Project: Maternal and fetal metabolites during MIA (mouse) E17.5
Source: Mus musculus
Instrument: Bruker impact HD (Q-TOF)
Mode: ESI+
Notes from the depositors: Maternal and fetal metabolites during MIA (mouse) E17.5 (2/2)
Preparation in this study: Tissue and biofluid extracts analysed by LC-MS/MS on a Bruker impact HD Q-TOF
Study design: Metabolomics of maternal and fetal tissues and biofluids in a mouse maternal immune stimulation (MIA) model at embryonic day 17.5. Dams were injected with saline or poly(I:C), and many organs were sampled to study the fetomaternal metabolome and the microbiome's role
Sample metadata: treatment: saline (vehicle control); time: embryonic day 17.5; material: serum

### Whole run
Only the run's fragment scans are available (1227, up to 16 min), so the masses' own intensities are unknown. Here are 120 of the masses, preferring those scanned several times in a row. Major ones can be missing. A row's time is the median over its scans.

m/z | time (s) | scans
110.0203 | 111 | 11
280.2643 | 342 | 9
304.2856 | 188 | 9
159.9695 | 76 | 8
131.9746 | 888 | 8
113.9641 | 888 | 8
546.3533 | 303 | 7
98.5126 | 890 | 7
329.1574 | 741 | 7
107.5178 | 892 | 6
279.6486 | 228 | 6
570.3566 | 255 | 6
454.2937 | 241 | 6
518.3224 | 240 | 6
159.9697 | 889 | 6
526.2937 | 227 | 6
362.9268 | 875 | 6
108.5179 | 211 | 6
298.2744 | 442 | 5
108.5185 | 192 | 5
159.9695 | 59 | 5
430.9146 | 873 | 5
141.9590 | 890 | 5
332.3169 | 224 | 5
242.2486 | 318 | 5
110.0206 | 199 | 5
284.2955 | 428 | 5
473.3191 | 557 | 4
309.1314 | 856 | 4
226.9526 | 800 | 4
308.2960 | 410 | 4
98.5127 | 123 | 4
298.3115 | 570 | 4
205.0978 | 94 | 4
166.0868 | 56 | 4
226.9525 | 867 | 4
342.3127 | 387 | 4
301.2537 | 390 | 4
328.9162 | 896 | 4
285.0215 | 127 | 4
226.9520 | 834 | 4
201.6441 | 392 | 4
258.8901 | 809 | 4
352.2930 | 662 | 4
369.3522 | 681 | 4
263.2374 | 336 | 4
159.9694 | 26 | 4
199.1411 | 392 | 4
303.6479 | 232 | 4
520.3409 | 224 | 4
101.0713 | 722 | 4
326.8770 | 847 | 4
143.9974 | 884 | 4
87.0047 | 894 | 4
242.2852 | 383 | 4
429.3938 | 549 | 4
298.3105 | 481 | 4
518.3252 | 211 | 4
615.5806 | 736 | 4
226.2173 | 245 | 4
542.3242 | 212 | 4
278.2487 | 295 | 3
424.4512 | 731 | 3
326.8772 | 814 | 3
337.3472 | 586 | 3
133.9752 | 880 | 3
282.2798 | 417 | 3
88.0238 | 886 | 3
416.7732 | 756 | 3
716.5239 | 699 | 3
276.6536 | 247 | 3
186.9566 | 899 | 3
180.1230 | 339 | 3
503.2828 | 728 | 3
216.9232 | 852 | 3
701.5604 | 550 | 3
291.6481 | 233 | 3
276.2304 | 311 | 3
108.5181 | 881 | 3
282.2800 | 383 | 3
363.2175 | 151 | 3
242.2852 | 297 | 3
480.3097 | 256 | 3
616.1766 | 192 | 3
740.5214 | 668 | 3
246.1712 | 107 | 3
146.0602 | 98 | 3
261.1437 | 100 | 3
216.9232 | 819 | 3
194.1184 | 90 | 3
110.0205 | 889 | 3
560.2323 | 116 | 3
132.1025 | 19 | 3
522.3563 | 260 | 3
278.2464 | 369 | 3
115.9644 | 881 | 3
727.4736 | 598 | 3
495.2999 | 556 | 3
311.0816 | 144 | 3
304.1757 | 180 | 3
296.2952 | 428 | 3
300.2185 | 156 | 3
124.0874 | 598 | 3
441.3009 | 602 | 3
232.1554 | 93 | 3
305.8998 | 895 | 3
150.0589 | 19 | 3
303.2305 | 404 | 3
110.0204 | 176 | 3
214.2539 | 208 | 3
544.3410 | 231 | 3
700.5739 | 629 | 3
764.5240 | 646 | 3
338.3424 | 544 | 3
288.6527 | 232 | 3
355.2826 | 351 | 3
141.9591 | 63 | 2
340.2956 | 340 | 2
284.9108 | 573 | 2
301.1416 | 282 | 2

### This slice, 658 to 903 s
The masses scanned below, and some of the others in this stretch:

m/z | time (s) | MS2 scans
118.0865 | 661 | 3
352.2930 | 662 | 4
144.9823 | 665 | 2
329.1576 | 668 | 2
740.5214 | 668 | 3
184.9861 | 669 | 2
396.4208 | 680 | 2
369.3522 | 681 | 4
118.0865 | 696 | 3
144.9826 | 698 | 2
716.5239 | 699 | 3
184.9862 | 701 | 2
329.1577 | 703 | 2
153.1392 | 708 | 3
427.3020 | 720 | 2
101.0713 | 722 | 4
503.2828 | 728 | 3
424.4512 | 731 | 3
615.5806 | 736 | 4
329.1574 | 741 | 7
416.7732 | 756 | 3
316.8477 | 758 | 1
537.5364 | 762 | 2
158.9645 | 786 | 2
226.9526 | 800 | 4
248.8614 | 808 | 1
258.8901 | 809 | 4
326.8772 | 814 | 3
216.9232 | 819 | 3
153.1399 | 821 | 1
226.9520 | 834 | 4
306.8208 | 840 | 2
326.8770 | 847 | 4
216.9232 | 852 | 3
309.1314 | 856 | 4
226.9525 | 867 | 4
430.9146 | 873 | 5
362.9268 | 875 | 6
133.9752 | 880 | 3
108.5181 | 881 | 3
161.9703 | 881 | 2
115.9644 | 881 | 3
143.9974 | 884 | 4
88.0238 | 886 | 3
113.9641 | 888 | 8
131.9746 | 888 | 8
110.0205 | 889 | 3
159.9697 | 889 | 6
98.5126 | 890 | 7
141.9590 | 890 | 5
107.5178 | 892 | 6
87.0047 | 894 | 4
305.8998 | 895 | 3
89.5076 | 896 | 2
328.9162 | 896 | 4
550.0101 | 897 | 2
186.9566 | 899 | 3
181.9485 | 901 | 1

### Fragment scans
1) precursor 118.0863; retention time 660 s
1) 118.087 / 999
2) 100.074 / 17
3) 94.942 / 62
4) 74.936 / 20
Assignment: The ion is C5H12NO2+. This scan alone may not settle the call.

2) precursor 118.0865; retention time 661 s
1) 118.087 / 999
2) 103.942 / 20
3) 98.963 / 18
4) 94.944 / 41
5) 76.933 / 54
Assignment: Best ion formula, uncertain: C5H12NO2+.

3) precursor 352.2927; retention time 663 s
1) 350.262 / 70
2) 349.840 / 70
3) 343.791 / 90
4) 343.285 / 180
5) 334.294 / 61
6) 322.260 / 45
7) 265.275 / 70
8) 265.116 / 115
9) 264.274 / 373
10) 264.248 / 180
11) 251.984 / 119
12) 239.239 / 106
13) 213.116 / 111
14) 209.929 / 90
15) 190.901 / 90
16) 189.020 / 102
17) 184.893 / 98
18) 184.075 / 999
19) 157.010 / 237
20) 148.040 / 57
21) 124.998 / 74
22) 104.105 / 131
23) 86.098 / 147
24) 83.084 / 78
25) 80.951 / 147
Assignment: No confident match or formula.

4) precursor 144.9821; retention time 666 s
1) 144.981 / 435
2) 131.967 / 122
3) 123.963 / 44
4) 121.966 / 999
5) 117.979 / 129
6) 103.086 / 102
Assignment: Likely inorganic or metal-containing ion.

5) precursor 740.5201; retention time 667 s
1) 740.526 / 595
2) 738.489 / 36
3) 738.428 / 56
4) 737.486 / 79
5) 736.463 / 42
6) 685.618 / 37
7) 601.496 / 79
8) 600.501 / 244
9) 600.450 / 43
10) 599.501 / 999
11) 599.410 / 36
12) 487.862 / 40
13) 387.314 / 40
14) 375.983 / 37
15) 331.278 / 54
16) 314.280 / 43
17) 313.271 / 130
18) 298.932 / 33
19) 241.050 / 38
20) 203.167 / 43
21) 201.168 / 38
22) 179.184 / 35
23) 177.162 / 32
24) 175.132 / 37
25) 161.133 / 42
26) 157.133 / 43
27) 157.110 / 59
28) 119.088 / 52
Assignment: Level 3: PE 36:4 | C41H74NO8P | [M+H]+.
Peak assignments: 161.133 C12H17+ | 599.501 C39H67O4+ | 600.501 C38H66NO4+ | 601.496 C35H70O5P+ | 740.526 C41H75NO8P+ precursor

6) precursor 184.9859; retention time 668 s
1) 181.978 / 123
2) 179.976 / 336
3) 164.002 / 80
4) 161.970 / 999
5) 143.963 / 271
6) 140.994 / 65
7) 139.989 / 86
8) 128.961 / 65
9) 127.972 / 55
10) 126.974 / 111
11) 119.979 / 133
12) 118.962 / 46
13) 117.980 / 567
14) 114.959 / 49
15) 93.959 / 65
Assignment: Likely inorganic or metal-containing ion.

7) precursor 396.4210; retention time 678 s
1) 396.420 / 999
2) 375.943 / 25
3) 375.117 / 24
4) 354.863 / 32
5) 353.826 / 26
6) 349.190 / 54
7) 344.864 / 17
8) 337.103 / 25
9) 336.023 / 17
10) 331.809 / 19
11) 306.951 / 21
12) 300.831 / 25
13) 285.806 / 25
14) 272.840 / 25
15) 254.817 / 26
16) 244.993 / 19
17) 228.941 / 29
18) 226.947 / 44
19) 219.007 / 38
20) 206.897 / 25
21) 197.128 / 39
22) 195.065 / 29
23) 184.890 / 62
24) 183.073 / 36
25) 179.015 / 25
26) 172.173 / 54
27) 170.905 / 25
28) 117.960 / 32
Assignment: Best ion formula, uncertain: C26H54NO+. This scan alone may not settle the call.

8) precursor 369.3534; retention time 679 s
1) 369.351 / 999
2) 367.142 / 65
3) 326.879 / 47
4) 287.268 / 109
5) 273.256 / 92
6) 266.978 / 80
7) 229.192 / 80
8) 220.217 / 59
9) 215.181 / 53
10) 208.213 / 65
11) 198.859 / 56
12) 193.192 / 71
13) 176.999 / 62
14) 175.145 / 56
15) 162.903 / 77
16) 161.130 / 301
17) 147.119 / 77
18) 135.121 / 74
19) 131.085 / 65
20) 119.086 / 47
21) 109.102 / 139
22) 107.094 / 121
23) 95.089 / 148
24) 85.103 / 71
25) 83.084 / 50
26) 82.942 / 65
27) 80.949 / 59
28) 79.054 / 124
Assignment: The ion is C27H45+. This scan alone may not settle the call.

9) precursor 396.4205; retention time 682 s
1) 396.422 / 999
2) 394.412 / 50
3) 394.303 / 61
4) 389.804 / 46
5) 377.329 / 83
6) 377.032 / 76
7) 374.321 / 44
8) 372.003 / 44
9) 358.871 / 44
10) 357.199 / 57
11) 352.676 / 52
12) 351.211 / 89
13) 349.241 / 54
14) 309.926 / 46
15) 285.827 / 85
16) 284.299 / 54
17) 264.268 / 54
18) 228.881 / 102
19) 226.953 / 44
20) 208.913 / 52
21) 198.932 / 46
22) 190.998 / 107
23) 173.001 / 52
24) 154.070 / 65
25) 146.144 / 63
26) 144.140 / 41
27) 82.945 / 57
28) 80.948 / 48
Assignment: Best ion formula, uncertain: C26H54NO+. This scan alone may not settle the call.

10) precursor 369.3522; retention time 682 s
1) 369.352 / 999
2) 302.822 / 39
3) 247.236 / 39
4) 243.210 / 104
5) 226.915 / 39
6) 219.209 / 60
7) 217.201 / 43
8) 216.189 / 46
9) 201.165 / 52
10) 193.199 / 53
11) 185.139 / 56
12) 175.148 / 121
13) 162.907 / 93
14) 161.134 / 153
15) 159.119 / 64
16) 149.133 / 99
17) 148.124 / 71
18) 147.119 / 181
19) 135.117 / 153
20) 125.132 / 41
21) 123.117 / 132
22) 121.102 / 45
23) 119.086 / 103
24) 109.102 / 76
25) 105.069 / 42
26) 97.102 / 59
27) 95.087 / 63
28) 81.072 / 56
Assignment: Best ion formula, uncertain: C27H45+. Likely class: Steroids and steroid derivatives.
Peak assignments: 97.102 C7H13+ | 105.069 C8H9+ | 109.102 C8H13+ | 119.086 C9H11+ | 121.102 C9H13+ | 123.117 C9H15+ | 125.132 C9H17+ | 135.117 C10H15+ | 149.133 C11H17+ | 161.134 C12H17+ | 175.148 C13H19+ | 201.165 C15H21+ | 219.209 C16H27+ | 243.210 C18H27+ | 369.352 C27H45+ precursor

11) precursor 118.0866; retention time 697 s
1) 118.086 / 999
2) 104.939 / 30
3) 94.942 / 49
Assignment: Best ion formula, uncertain: C5H12NO2+.

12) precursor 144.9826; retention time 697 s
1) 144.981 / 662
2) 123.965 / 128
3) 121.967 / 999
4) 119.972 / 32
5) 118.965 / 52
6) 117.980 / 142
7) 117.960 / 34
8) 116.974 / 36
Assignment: Likely inorganic or metal-containing ion.

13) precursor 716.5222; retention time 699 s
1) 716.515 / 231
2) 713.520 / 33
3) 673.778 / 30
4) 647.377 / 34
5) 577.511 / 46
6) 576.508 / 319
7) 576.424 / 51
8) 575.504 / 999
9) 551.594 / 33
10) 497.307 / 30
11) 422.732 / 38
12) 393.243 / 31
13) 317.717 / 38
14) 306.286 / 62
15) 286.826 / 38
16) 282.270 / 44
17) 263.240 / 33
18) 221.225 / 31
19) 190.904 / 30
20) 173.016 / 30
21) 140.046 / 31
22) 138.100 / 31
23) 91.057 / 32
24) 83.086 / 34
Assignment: PE 34:2, C39H74NO8P, [M+H]+; phosphatidylethanolamine by its class-specific fragments.
Peak assignments: 575.504 C37H67O4+ | 716.515 C39H75NO8P+ precursor

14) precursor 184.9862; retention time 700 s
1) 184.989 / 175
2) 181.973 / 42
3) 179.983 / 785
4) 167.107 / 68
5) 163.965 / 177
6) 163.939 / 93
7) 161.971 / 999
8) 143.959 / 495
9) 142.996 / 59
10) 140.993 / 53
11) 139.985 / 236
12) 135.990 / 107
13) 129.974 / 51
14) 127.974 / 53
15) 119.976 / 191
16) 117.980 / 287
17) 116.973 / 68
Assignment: Likely inorganic or metal-containing ion.

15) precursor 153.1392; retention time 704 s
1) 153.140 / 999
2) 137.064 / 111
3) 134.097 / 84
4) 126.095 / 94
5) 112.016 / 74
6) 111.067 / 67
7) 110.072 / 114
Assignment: Best ion formula, uncertain: C9H17N2+. This scan alone may not settle the call.

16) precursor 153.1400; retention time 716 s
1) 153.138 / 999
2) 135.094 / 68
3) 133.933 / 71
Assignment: Best ion formula, uncertain: C9H17N2+. This scan alone may not settle the call.

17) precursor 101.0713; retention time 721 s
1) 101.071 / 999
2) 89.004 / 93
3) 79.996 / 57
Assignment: Best ion formula, uncertain: C4H9N2O+.

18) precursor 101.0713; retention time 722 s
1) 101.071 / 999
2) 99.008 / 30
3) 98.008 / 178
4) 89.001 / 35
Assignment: The ion is C4H9N2O+. This scan alone may not settle the call.

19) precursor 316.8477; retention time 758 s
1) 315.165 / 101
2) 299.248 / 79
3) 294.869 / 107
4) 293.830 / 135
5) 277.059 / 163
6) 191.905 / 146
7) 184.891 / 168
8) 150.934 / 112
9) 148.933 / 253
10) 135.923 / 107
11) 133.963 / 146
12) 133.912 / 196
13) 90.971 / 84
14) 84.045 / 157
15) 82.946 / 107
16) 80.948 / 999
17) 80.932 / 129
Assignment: Likely inorganic or metal-containing ion. This scan alone may not settle the call.

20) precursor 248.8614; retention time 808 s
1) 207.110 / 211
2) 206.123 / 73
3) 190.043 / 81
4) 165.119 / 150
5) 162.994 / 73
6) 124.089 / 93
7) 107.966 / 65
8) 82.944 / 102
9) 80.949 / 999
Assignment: Likely inorganic or metal-containing ion.

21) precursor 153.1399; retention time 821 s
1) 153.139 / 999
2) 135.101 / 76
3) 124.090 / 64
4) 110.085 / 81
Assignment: Best ion formula, uncertain: C9H17N2+. This scan alone may not settle the call.

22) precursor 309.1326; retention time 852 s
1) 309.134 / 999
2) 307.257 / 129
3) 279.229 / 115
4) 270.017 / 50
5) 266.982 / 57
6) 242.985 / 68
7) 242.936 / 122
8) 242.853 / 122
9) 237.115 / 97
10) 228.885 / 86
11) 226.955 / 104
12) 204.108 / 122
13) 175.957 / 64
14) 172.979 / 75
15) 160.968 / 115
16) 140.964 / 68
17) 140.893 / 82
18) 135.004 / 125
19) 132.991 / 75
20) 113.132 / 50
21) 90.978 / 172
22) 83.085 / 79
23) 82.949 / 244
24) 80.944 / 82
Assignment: Unassigned.

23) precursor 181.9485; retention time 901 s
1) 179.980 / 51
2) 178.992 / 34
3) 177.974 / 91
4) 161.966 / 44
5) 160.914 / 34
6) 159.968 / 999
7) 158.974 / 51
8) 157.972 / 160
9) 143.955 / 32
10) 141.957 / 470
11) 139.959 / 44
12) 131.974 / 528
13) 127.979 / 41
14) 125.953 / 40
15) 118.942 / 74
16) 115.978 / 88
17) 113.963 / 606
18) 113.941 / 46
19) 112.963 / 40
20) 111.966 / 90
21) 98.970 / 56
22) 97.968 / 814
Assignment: Likely inorganic or metal-containing ion.

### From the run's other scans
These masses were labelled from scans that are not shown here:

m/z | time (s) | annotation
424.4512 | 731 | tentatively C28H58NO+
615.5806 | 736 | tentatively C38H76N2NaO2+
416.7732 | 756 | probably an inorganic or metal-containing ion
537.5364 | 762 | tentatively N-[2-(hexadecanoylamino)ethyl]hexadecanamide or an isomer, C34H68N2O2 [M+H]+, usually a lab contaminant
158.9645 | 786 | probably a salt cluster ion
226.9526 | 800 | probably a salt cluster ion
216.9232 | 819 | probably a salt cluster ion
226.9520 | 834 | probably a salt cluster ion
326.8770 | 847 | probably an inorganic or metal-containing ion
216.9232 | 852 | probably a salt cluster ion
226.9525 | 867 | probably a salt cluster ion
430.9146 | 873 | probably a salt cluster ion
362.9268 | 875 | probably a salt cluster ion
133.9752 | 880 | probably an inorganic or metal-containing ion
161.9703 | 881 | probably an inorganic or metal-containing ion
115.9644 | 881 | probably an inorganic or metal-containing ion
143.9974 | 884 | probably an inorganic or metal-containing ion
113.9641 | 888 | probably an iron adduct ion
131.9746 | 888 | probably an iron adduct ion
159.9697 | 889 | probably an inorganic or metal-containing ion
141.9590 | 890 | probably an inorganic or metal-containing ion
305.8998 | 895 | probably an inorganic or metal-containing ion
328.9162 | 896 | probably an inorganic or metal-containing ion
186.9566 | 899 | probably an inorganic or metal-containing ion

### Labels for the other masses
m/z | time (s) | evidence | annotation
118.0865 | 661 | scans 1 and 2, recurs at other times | probably C5H12NO2+ (perhaps background, or a peak's tail)
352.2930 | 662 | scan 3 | unknown
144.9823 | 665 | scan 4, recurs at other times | probably an inorganic or metal-containing ion (perhaps background, or a peak's tail)
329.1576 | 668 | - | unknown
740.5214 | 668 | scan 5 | PE 36:4, C41H74NO8P [M+H]+
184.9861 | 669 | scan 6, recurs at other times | probably an inorganic or metal-containing ion (perhaps background, or a peak's tail)
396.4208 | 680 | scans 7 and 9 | tentatively C26H54NO+
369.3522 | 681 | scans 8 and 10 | probably C27H45+
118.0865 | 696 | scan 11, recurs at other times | tentatively C5H12NO2+ (perhaps background, or a peak's tail)
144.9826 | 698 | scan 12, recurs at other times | probably an inorganic or metal-containing ion (perhaps background, or a peak's tail)
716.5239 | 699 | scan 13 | PE 34:2, C39H74NO8P [M+H]+
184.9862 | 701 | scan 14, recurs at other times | probably an inorganic or metal-containing ion (perhaps background, or a peak's tail)
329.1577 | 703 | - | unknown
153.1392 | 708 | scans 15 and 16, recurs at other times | tentatively C9H17N2+ (perhaps background, or a peak's tail)
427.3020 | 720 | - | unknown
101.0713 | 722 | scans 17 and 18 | tentatively C4H9N2O+
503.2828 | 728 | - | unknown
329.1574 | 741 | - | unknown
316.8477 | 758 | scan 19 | probably an inorganic or metal-containing ion
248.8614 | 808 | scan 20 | probably an inorganic or metal-containing ion
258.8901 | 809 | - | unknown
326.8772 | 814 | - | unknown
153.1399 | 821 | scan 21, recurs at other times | tentatively C9H17N2+ (perhaps background, or a peak's tail)
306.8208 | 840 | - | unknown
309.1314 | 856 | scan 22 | unknown
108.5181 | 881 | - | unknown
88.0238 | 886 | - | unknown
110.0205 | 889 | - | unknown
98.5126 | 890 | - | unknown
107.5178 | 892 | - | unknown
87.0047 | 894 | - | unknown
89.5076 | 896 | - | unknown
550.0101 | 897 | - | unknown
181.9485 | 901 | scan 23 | probably an inorganic or metal-containing ion